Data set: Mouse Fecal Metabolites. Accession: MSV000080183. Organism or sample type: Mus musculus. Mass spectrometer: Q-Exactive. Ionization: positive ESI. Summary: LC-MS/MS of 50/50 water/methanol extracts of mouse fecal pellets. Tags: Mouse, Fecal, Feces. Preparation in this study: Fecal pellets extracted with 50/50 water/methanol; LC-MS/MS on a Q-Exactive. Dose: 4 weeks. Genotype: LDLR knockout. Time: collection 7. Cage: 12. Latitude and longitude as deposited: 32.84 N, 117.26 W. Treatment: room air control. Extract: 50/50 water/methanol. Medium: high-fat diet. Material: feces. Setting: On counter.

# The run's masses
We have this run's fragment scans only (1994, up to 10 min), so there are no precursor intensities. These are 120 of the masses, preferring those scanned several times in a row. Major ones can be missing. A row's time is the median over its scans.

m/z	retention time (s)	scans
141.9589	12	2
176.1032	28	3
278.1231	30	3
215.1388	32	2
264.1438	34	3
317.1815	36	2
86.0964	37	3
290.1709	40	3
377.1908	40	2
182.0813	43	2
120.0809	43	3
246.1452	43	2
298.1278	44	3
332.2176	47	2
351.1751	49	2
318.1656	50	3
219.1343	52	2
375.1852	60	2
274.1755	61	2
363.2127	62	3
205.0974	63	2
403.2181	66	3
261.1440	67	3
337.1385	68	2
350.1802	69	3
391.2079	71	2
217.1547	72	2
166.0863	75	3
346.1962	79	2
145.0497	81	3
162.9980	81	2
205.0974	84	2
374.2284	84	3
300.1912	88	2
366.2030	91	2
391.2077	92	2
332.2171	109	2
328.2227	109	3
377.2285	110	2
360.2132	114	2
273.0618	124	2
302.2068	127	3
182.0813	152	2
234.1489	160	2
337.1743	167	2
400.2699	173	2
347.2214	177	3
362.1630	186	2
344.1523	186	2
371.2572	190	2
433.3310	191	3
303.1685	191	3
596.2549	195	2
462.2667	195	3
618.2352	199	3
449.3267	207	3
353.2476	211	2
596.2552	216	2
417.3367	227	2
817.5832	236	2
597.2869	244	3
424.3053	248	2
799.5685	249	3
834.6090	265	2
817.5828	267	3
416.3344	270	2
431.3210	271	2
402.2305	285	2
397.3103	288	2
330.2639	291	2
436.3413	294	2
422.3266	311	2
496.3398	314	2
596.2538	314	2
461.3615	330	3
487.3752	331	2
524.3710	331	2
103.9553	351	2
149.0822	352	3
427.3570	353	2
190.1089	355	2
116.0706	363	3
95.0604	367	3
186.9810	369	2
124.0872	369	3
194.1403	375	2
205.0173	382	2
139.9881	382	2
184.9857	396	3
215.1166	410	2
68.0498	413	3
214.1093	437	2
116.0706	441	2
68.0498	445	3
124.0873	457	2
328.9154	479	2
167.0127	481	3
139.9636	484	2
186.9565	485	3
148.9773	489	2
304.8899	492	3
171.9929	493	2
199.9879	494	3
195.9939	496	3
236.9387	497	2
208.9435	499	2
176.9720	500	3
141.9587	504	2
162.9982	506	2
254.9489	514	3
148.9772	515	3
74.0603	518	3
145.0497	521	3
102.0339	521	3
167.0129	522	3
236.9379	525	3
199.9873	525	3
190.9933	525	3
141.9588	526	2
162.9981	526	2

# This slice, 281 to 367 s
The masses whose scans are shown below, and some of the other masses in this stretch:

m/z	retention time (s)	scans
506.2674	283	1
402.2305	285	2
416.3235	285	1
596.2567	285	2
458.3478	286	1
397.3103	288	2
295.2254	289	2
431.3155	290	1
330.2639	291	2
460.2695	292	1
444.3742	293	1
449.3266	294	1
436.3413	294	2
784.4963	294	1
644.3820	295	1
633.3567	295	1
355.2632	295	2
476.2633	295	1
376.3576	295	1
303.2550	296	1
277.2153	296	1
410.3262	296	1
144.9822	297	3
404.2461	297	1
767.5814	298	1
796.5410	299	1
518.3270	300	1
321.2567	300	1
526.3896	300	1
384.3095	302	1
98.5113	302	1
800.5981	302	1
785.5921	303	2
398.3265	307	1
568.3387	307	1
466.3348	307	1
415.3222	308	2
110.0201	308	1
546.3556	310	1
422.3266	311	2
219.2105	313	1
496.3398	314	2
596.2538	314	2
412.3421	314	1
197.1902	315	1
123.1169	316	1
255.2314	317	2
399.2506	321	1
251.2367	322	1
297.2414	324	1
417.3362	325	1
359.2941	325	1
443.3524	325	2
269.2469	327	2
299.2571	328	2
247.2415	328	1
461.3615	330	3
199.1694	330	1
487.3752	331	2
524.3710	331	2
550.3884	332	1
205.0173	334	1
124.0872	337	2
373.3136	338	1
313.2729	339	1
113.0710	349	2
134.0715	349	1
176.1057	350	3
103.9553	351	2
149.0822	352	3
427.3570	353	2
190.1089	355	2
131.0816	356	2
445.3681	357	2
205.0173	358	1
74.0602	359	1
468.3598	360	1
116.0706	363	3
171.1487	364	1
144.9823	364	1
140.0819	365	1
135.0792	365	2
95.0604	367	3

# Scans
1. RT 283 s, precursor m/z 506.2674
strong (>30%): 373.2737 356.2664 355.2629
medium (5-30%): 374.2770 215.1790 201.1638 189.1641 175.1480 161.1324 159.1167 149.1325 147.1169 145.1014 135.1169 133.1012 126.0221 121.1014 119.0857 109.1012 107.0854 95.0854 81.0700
Low-mass fragments fit 161.1324 C12H17+, 159.1167 C12H15+, 149.1325 C11H17+, 147.1169 C11H15+, 145.1014 C11H13+, 135.1169 C10H15+, 133.1012 C10H13+, 121.1014 C9H13+, 119.0857 C9H11+, 109.1012 C8H13+, 107.0854 C8H11+, 95.0854 C7H11+, 81.0700 C6H9+. No formula scored well. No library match.

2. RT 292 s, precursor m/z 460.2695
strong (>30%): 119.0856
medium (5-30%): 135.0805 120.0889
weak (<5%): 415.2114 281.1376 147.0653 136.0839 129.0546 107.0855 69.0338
Low-mass fragments fit 119.0856 C9H11+. No formula scored well. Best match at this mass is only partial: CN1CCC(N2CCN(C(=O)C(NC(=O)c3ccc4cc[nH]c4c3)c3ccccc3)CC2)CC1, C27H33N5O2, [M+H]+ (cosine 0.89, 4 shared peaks).

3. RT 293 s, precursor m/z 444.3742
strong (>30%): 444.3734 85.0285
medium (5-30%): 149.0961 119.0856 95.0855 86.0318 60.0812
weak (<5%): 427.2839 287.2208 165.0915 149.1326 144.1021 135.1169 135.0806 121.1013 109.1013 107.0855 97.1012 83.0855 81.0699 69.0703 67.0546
Low-mass fragments fit 119.0856 C9H11+, 95.0855 C7H11+, 85.0285 C4H5O2+, 60.0812 C3H10N+. No formula scored well. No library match.

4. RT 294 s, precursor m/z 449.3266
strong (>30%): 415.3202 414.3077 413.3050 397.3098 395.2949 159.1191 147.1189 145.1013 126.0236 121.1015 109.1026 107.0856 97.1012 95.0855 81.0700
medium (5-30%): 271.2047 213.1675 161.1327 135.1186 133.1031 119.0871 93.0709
Neutral losses: 2 H2O to 413.3050, 3 H2O to 395.2949. Low-mass fragments fit 161.1327 C12H17+, 145.1013 C11H13+, 121.1015 C9H13+, 107.0856 C8H11+, 97.1012 C7H13+, 95.0855 C7H11+, 93.0709 C7H9+, 81.0700 C6H9+. No formula scored well. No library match.

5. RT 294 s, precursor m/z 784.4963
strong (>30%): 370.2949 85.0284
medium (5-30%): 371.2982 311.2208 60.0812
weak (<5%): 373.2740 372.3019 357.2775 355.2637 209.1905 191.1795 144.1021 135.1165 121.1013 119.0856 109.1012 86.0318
Low-mass fragments fit 85.0284 C4H5O2+, 60.0812 C3H10N+. No formula scored well. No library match.

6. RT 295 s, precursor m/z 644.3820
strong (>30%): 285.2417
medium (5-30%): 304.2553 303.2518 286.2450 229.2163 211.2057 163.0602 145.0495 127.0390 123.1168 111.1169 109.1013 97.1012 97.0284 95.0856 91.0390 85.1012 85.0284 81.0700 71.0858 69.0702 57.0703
Ion formula probably C29H58NO14+.
Peak formulas, by exact mass:
  57.0703 C4H9+
  69.0702 C5H9+
  71.0858 C5H11+
  81.0700 C6H9+
  85.0284 C4H5O2+
  85.1012 C6H13+
  91.0390 C3H7O3+
  95.0856 C7H11+
  97.0284 C5H5O2+
  97.1012 C7H13+
  109.1013 C8H13+
  111.1169 C8H15+
  123.1168 C9H15+
  127.0390 C6H7O3+
  145.0495 C6H9O4+
  163.0602 C6H11O5+
  211.2057 C14H27O+
  229.2163 C14H29O2+
  285.2417 C17H33O3+
  303.2518 C17H35O4+

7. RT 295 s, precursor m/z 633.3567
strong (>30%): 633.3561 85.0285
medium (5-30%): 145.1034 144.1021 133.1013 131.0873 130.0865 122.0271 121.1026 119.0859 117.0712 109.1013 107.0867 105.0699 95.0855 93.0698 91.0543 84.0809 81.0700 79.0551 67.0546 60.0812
Low-mass fragments fit 133.1013 C10H13+, 119.0859 C9H11+, 109.1013 C8H13+, 107.0867 C8H11+, 105.0699 C8H9+, 95.0855 C7H11+, 93.0698 C7H9+, 91.0543 C7H7+, 85.0285 C4H5O2+, 84.0809 C5H10N+, 81.0700 C6H9+, 79.0551 C6H7+, 67.0546 C5H7+, 60.0812 C3H10N+. No formula scored well. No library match.

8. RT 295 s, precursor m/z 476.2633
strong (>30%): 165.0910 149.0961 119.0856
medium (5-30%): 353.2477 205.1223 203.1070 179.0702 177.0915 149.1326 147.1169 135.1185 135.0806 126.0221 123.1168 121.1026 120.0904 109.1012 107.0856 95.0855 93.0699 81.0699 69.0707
Low-mass fragments fit 149.1326 C11H17+, 147.1169 C11H15+, 123.1168 C9H15+, 119.0856 C9H11+, 109.1012 C8H13+, 107.0856 C8H11+, 95.0855 C7H11+, 93.0699 C7H9+, 81.0699 C6H9+, 69.0707 C5H9+. No formula scored well. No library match.

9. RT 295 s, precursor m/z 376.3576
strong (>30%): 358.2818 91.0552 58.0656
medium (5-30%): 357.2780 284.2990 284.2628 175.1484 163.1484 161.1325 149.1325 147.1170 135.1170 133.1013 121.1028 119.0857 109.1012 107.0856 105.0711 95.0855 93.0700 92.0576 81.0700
Low-mass fragments fit 163.1484 C12H19+, 161.1325 C12H17+, 149.1325 C11H17+, 147.1170 C11H15+, 135.1170 C10H15+, 133.1013 C10H13+, 119.0857 C9H11+, 109.1012 C8H13+, 107.0856 C8H11+, 105.0711 C8H9+, 95.0855 C7H11+, 93.0700 C7H9+, 91.0552 C7H7+, 81.0700 C6H9+, 58.0656 C3H8N+. No formula scored well. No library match.

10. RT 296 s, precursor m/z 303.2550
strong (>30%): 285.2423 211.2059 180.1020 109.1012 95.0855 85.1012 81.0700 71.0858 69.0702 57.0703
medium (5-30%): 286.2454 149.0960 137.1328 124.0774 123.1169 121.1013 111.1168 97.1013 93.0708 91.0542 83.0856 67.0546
Ion formula probably C17H35O4+. This scan alone may not settle the call.
Peak formulas, by exact mass:
  57.0703 C4H9+
  67.0546 C5H7+
  69.0702 C5H9+
  71.0858 C5H11+
  81.0700 C6H9+
  83.0856 C6H11+
  85.1012 C6H13+
  91.0542 C7H7+
  93.0708 C7H9+
  95.0855 C7H11+
  97.1013 C7H13+
  109.1012 C8H13+
  111.1168 C8H15+
  121.1013 C9H13+
  123.1169 C9H15+
  137.1328 C10H17+
  149.0960 C10H13O+
  211.2059 C14H27O+ loss of C3H8O3
  285.2423 C17H33O3+ loss of H2O

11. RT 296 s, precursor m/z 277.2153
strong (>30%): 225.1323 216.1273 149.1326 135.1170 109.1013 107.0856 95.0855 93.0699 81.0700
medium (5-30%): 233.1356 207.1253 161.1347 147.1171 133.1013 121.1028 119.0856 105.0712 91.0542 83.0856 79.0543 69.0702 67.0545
Low-mass fragments fit 149.1326 C11H17+, 147.1171 C11H15+, 135.1170 C10H15+, 133.1013 C10H13+, 119.0856 C9H11+, 109.1013 C8H13+, 107.0856 C8H11+, 105.0712 C8H9+, 95.0855 C7H11+, 93.0699 C7H9+, 91.0542 C7H7+, 83.0856 C6H11+, 81.0700 C6H9+, 79.0543 C6H7+, 69.0702 C5H9+, 67.0545 C5H7+. No formula scored well. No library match.

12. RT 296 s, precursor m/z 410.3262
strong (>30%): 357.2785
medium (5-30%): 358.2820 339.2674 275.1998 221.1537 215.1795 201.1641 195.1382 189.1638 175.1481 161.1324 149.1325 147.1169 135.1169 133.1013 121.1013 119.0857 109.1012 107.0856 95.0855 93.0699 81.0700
Likely Deoxycholic acid, CC(CCC(=O)O)C1CCC2C3CCC4CC(O)CCC4(C)C3CC(O)C12C or a close isomer (C24H40O4, [M+NH4]+). Likely class: Steroids and steroid derivatives.
Candidates for C24H40O4 [M+NH4]+, with the chance of each:
  Deoxycholic acid, CC(CCC(=O)O)C1CCC2C3CCC4CC(O)CCC4(C)C3CC(O)C12C 41%
  Hyodeoxycholic acid, CC(CCC(=O)O)C1CCC2C3CC(O)C4CC(O)CCC4(C)C3CCC12C 8%
  ChenoDeoxyCholic acid, CC(CCC(=O)O)C1CCC2C3C(O)CC4CC(O)CCC4(C)C3CCC12C 8%
  CC(CCC(=O)O)C1CCC2C3CCC4CC(O)CCC4(C)C3C(O)CC12C 4%
  11beta,12beta-Dihydroxy-5beta-cholan-24-oic Acid, CC(CCC(=O)O)C1CCC2C3CCC4CCCCC4(C)C3C(O)C(O)C12C 4%
  none of these 35%
Peak formulas, by exact mass:
  81.0700 C6H9+
  93.0699 C7H9+
  95.0855 C7H11+
  107.0856 C8H11+
  109.1012 C8H13+
  119.0857 C9H11+
  121.1013 C9H13+
  133.1013 C10H13+
  135.1169 C10H15+
  147.1169 C11H15+
  149.1325 C11H17+
  161.1324 C12H17+
  175.1481 C13H19+
  189.1638 C14H21+
  195.1382 C12H19O2+
  201.1641 C15H21+
  215.1795 C16H23+
  221.1537 C14H21O2+
  339.2674 C24H35O+
  357.2785 C24H37O2+ loss of 2 H2O + NH3

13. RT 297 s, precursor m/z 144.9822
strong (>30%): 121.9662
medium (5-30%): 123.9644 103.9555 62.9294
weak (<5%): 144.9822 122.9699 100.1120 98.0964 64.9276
Likely inorganic or metal-containing ion.

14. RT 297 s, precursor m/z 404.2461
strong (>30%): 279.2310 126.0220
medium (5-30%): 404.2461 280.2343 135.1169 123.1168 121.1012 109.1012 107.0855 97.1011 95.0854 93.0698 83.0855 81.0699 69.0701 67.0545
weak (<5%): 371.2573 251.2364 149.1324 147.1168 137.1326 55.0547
Ion formula probably C20H38NO5S+.
Peak formulas, by exact mass:
  67.0545 C5H7+
  69.0701 C5H9+
  81.0699 C6H9+
  83.0855 C6H11+
  93.0698 C7H9+
  95.0854 C7H11+
  97.1011 C7H13+
  107.0855 C8H11+
  109.1012 C8H13+
  121.1012 C9H13+
  123.1168 C9H15+
  126.0220 C2H8NO3S+
  135.1169 C10H15+
  149.1324 C11H17+
  279.2310 C18H31O2+
  404.2461 precursor

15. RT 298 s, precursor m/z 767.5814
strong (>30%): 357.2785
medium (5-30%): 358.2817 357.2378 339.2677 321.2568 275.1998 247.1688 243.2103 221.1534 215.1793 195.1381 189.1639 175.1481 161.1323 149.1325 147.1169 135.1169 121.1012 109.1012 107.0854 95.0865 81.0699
Tentatively CC(CCC(=O)OC1CCC2(C)C(CCC3C2CC(O)C2(C)C(C(C)CCC(=O)O)CCC32)C1)C1CCC2C3CCC4CC(O)CCC4(C)C3CC(O)C12C or a related isomer (C48H78O7, [M+H]+). Likely class: Steroids and steroid derivatives.
Peak formulas, by exact mass:
  81.0699 C6H9+
  95.0865 C7H11+
  107.0854 C8H11+
  109.1012 C8H13+
  121.1012 C9H13+
  135.1169 C10H15+
  147.1169 C11H15+
  149.1325 C11H17+
  161.1323 C12H17+
  175.1481 C13H19+
  189.1639 C14H21+
  195.1381 C12H19O2+
  215.1793 C16H23+
  221.1534 C14H21O2+
  243.2103 C18H27+
  247.1688 C16H23O2+
  275.1998 C18H27O2+
  321.2568 C24H33+
  339.2677 C24H35O+
  357.2785 C24H37O2+

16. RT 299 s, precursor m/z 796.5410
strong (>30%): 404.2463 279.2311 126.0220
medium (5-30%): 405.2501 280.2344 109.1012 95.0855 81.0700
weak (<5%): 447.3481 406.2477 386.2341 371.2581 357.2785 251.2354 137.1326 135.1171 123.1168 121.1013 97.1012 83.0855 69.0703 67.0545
Low-mass fragments fit 109.1012 C8H13+, 95.0855 C7H11+, 81.0700 C6H9+. No formula scored well. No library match.

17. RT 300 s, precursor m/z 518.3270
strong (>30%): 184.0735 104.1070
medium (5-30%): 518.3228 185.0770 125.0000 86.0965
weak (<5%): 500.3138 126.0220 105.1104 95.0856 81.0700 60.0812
Ion C26H49NO7P+, likely [M+H]+ of C26H48NO7P; structure open.
Peak formulas, by exact mass:
  60.0812 C3H10N+
  86.0965 C5H12N+
  104.1070 C5H14NO+
  125.0000 C2H6O4P+
  184.0735 C5H15NO4P+
  518.3228 precursor

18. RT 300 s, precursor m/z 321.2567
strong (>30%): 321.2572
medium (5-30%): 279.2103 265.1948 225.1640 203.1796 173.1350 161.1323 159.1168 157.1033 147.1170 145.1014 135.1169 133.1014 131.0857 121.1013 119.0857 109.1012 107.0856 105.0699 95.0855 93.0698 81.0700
Ion formula probably C24H33+. This spectrum alone may not be enough to confirm it.
Peak formulas, by exact mass:
  81.0700 C6H9+
  93.0698 C7H9+
  95.0855 C7H11+
  105.0699 C8H9+
  107.0856 C8H11+
  109.1012 C8H13+
  119.0857 C9H11+
  121.1013 C9H13+
  131.0857 C10H11+
  133.1014 C10H13+
  135.1169 C10H15+
  145.1014 C11H13+
  147.1170 C11H15+
  159.1168 C12H15+
  161.1323 C12H17+
  203.1796 C15H23+
  225.1640 C17H21+ loss of C7H12
  265.1948 C20H25+ loss of C4H8
  279.2103 C21H27+ loss of C3H6
  321.2572 precursor

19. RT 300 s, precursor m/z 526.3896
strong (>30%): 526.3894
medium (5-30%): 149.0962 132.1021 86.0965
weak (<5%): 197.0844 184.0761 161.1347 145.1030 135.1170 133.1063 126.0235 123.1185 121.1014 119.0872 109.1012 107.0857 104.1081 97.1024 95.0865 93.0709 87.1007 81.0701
Low-mass fragments fit 135.1170 C10H15+, 121.1014 C9H13+, 109.1012 C8H13+, 107.0857 C8H11+, 104.1081 C5H14NO+, 97.1024 C7H13+, 95.0865 C7H11+, 93.0709 C7H9+, 86.0965 C5H12N+, 81.0701 C6H9+. No formula scored well. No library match.

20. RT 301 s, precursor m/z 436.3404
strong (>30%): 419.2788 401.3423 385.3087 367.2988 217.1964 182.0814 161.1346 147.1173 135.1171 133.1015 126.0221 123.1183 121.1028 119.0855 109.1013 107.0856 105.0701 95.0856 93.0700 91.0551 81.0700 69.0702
Ion formula probably C26H46NO4+.
Peak formulas, by exact mass:
  69.0702 C5H9+
  81.0700 C6H9+
  91.0551 C7H7+
  93.0700 C7H9+
  95.0856 C7H11+
  105.0701 C8H9+
  107.0856 C8H11+
  109.1013 C8H13+
  119.0855 C9H11+
  133.1015 C10H13+
  135.1171 C10H15+
  147.1173 C11H15+
  182.0814 C9H12NO3+
  217.1964 C16H25+

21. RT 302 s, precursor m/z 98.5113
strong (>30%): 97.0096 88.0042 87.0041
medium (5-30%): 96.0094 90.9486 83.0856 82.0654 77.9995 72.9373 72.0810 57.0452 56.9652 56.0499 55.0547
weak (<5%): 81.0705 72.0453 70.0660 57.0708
No formula scored well. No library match.

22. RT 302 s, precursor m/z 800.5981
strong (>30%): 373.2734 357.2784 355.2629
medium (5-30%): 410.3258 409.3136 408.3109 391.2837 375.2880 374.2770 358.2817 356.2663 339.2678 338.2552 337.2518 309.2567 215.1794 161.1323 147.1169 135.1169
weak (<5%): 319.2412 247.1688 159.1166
Ion formula probably C48H82NO8+. Another ion of the same compound would help confirm this.
Peak formulas, by exact mass:
  135.1169 C10H15+
  147.1169 C11H15+
  159.1166 C12H15+
  161.1323 C12H17+
  215.1794 C16H23+
  247.1688 C16H23O2+
  309.2567 C23H33+
  319.2412 C24H31+
  337.2518 C24H33O+
  339.2678 C24H35O+
  355.2629 C24H35O2+
  357.2784 C24H37O2+
  373.2734 C24H37O3+
  375.2880 C24H39O3+
  391.2837 C24H39O4+
  408.3109 C24H42NO4+
  410.3258 C24H44NO4+

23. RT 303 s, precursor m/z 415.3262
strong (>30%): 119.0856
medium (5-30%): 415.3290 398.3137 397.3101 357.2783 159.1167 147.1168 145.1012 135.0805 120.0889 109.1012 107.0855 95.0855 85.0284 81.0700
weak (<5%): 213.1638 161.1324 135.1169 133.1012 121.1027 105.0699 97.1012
Low-mass fragments fit 159.1167 C12H15+, 147.1168 C11H15+, 145.1012 C11H13+, 119.0856 C9H11+, 109.1012 C8H13+, 107.0855 C8H11+, 95.0855 C7H11+, 85.0284 C4H5O2+, 81.0700 C6H9+. No formula scored well. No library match.

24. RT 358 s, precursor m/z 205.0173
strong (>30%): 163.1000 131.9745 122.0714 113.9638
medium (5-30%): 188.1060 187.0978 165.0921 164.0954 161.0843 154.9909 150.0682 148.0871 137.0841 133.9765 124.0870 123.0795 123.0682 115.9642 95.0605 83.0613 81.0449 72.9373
Reads as iron adduct ion (FeC7H9N4+).

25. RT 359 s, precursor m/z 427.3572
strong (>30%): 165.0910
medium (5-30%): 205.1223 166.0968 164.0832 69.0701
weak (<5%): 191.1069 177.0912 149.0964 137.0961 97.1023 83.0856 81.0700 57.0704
Ion C29H47O2+, likely [M+H]+ of C29H46O2; structure open.
Candidates for C29H46O2 [M+H]+, with the chance of each:
  CC(C)=CCCC(C)=CCCC(C)CCCC1(C)CCc2c(C)c(O)c(C)c(C)c2O1 49%
  none of these 51%
Peak formulas, by exact mass:
  69.0701 C5H9+
  164.0832 C10H12O2+•
  165.0910 C10H13O2+
  205.1223 C13H17O2+

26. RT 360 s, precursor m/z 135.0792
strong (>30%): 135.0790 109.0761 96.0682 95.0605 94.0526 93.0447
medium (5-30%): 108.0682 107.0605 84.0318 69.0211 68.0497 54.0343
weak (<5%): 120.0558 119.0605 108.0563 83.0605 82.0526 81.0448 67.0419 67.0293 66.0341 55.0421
Neutral losses: HCN to 108.0682. Low-mass fragments fit 95.0605 C5H7N2+, 68.0497 C4H6N+. No formula scored well. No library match.

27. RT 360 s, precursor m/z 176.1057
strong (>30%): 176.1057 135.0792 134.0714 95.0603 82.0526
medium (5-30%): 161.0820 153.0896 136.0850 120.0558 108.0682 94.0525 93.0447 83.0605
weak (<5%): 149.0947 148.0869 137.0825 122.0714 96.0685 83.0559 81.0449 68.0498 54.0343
Ion formula probably C11H14NO+. This spectrum alone may not be enough to confirm it.

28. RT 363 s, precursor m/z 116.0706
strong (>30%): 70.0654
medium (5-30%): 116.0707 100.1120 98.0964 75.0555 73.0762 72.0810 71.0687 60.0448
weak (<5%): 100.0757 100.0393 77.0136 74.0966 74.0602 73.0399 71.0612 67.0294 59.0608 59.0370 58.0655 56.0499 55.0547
[M+H]+ of C5H9NO2, probably Proline, O=C(O)C1CCCN1.
Candidates for C5H9NO2 [M+H]+, with the chance of each:
  Proline, O=C(O)C1CCCN1 71%
  2-(prop-1-enylamino)acetic acid, CC=CNCC(=O)O 5%
  none of these 24%
Peak formulas, by exact mass:
  56.0499 C3H6N+ loss of C2H4O2
  60.0448 C2H6NO+ loss of C3H4O
  70.0654 C4H8N+ pyrrolinium (proline/pyrrolidine immonium)
  72.0810 C4H10N+ loss of CO2
  100.0393 C4H6NO2+ loss of CH4
  116.0707 precursor

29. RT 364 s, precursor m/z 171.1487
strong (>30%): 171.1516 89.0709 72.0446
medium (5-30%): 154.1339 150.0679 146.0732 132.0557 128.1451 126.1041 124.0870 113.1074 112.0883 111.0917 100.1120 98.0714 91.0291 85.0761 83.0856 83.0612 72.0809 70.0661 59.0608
Low-mass fragments fit 113.1074 C6H13N2+, 111.0917 C6H11N2+, 100.1120 C6H14N+, 89.0709 C3H9N2O+, 85.0761 C4H9N2+, 83.0856 C6H11+, 83.0612 C4H7N2+, 72.0809 C4H10N+, 72.0446 C3H6NO+, 70.0661 C4H8N+, 59.0608 C2H7N2+. Ranked ion formulas (unconfirmed): C9H19N2O+, score 0.29. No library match.

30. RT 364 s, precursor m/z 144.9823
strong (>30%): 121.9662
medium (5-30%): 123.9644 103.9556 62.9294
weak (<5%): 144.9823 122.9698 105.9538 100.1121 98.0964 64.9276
Likely inorganic or metal-containing ion.

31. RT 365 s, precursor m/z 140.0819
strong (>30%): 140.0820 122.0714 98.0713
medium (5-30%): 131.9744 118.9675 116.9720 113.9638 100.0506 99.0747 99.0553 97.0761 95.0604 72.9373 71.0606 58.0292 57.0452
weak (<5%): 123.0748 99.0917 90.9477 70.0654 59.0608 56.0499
Ion C6H10N3O+, likely [M+H]+ of C6H9N3O; structure open.
Peak formulas, by exact mass:
  56.0499 C3H6N+ loss of C3H4N2O
  57.0452 C2H5N2+ loss of C4H5NO
  58.0292 C2H4NO+ loss of C4H6N2
  71.0606 C3H7N2+ loss of C3H3NO
  95.0604 C5H7N2+ loss of CH3NO
  97.0761 C5H9N2+ loss of HNCO
  98.0713 C4H8N3+ loss of C2H2O
  99.0553 C4H7N2O+ loss of C2H3N
  100.0506 C3H6N3O+ loss of C3H4
  122.0714 C6H8N3+ loss of H2O
  140.0820 precursor

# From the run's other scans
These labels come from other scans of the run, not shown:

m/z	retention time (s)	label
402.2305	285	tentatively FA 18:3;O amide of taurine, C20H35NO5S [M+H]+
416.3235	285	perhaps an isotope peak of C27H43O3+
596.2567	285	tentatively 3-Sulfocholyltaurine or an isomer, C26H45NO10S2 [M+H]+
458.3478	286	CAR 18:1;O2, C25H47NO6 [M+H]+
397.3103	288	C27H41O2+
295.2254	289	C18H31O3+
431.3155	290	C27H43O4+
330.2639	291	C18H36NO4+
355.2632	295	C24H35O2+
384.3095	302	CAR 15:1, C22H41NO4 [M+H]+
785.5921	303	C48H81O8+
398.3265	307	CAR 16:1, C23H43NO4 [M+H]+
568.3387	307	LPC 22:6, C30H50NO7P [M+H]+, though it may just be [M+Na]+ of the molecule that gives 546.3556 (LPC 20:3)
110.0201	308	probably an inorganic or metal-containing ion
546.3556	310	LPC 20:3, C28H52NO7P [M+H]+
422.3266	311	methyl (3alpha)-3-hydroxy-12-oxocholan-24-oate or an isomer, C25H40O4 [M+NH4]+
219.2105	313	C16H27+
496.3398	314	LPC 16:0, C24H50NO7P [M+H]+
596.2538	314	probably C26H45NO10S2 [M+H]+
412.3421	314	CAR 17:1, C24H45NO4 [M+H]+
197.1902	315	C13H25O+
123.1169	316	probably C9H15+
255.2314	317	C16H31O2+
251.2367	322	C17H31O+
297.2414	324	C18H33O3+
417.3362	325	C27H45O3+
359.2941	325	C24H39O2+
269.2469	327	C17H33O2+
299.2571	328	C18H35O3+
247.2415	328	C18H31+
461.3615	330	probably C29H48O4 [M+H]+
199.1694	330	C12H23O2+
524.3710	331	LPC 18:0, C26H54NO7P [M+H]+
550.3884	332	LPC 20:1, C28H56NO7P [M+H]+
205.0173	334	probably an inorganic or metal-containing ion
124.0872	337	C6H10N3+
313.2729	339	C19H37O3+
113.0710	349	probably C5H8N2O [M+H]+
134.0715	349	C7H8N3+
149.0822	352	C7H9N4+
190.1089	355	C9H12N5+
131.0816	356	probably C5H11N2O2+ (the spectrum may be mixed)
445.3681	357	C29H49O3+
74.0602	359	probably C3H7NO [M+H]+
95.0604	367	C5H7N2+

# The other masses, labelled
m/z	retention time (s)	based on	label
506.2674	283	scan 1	no label
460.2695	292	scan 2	no label
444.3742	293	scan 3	no label
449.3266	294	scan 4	no label
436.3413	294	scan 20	tentatively C26H46NO4+
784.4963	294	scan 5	no label
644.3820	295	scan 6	tentatively C29H58NO14+
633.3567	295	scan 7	no label
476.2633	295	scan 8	no label
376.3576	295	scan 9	no label
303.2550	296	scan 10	tentatively C17H35O4+
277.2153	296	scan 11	no label
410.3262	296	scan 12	likely Deoxycholic acid or an isomer, C24H40O4 [M+NH4]+
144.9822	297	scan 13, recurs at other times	probably an inorganic or metal-containing ion (perhaps background, or a peak's tail)
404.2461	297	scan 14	tentatively C20H38NO5S+
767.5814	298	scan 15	tentatively CC(CCC(=O)OC1CCC2(C)C(CCC3C2CC(O)C2(C)C(C(C)CCC(=O)O)CCC32)C1)C1CCC2C3CCC4CC(O)CCC4(C)C3CC(O)C12C or an isomer, C48H78O7 [M+H]+
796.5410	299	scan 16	no label
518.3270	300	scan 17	probably C26H48NO7P [M+H]+
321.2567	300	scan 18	tentatively C24H33+
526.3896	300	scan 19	no label
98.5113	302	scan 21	no label
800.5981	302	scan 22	tentatively C48H82NO8+
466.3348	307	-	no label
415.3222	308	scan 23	no label
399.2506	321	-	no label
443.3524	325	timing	probably [M+H-H2O]+ of the molecule that gives 461.3615 (C29H48O4)
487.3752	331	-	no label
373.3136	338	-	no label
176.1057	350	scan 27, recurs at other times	tentatively C11H14NO+ (perhaps background, or a peak's tail)
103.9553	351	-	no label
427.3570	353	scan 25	probably C29H46O2 [M+H]+
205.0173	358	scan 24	probably an iron adduct ion
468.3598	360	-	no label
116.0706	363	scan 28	likely Proline, C5H9NO2 [M+H]+
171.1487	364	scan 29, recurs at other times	no label (perhaps background, or a peak's tail)
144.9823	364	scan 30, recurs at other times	probably an inorganic or metal-containing ion (perhaps background, or a peak's tail)
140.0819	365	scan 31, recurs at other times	probably C6H9N3O [M+H]+ (perhaps background, or a peak's tail)
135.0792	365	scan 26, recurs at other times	no label (perhaps background, or a peak's tail)

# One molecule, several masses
- At 330 s, 2 masses probably come from one molecule, C29H48O4: 461.3615 [M+H]+ and 443.3524 [M+H-H2O]+.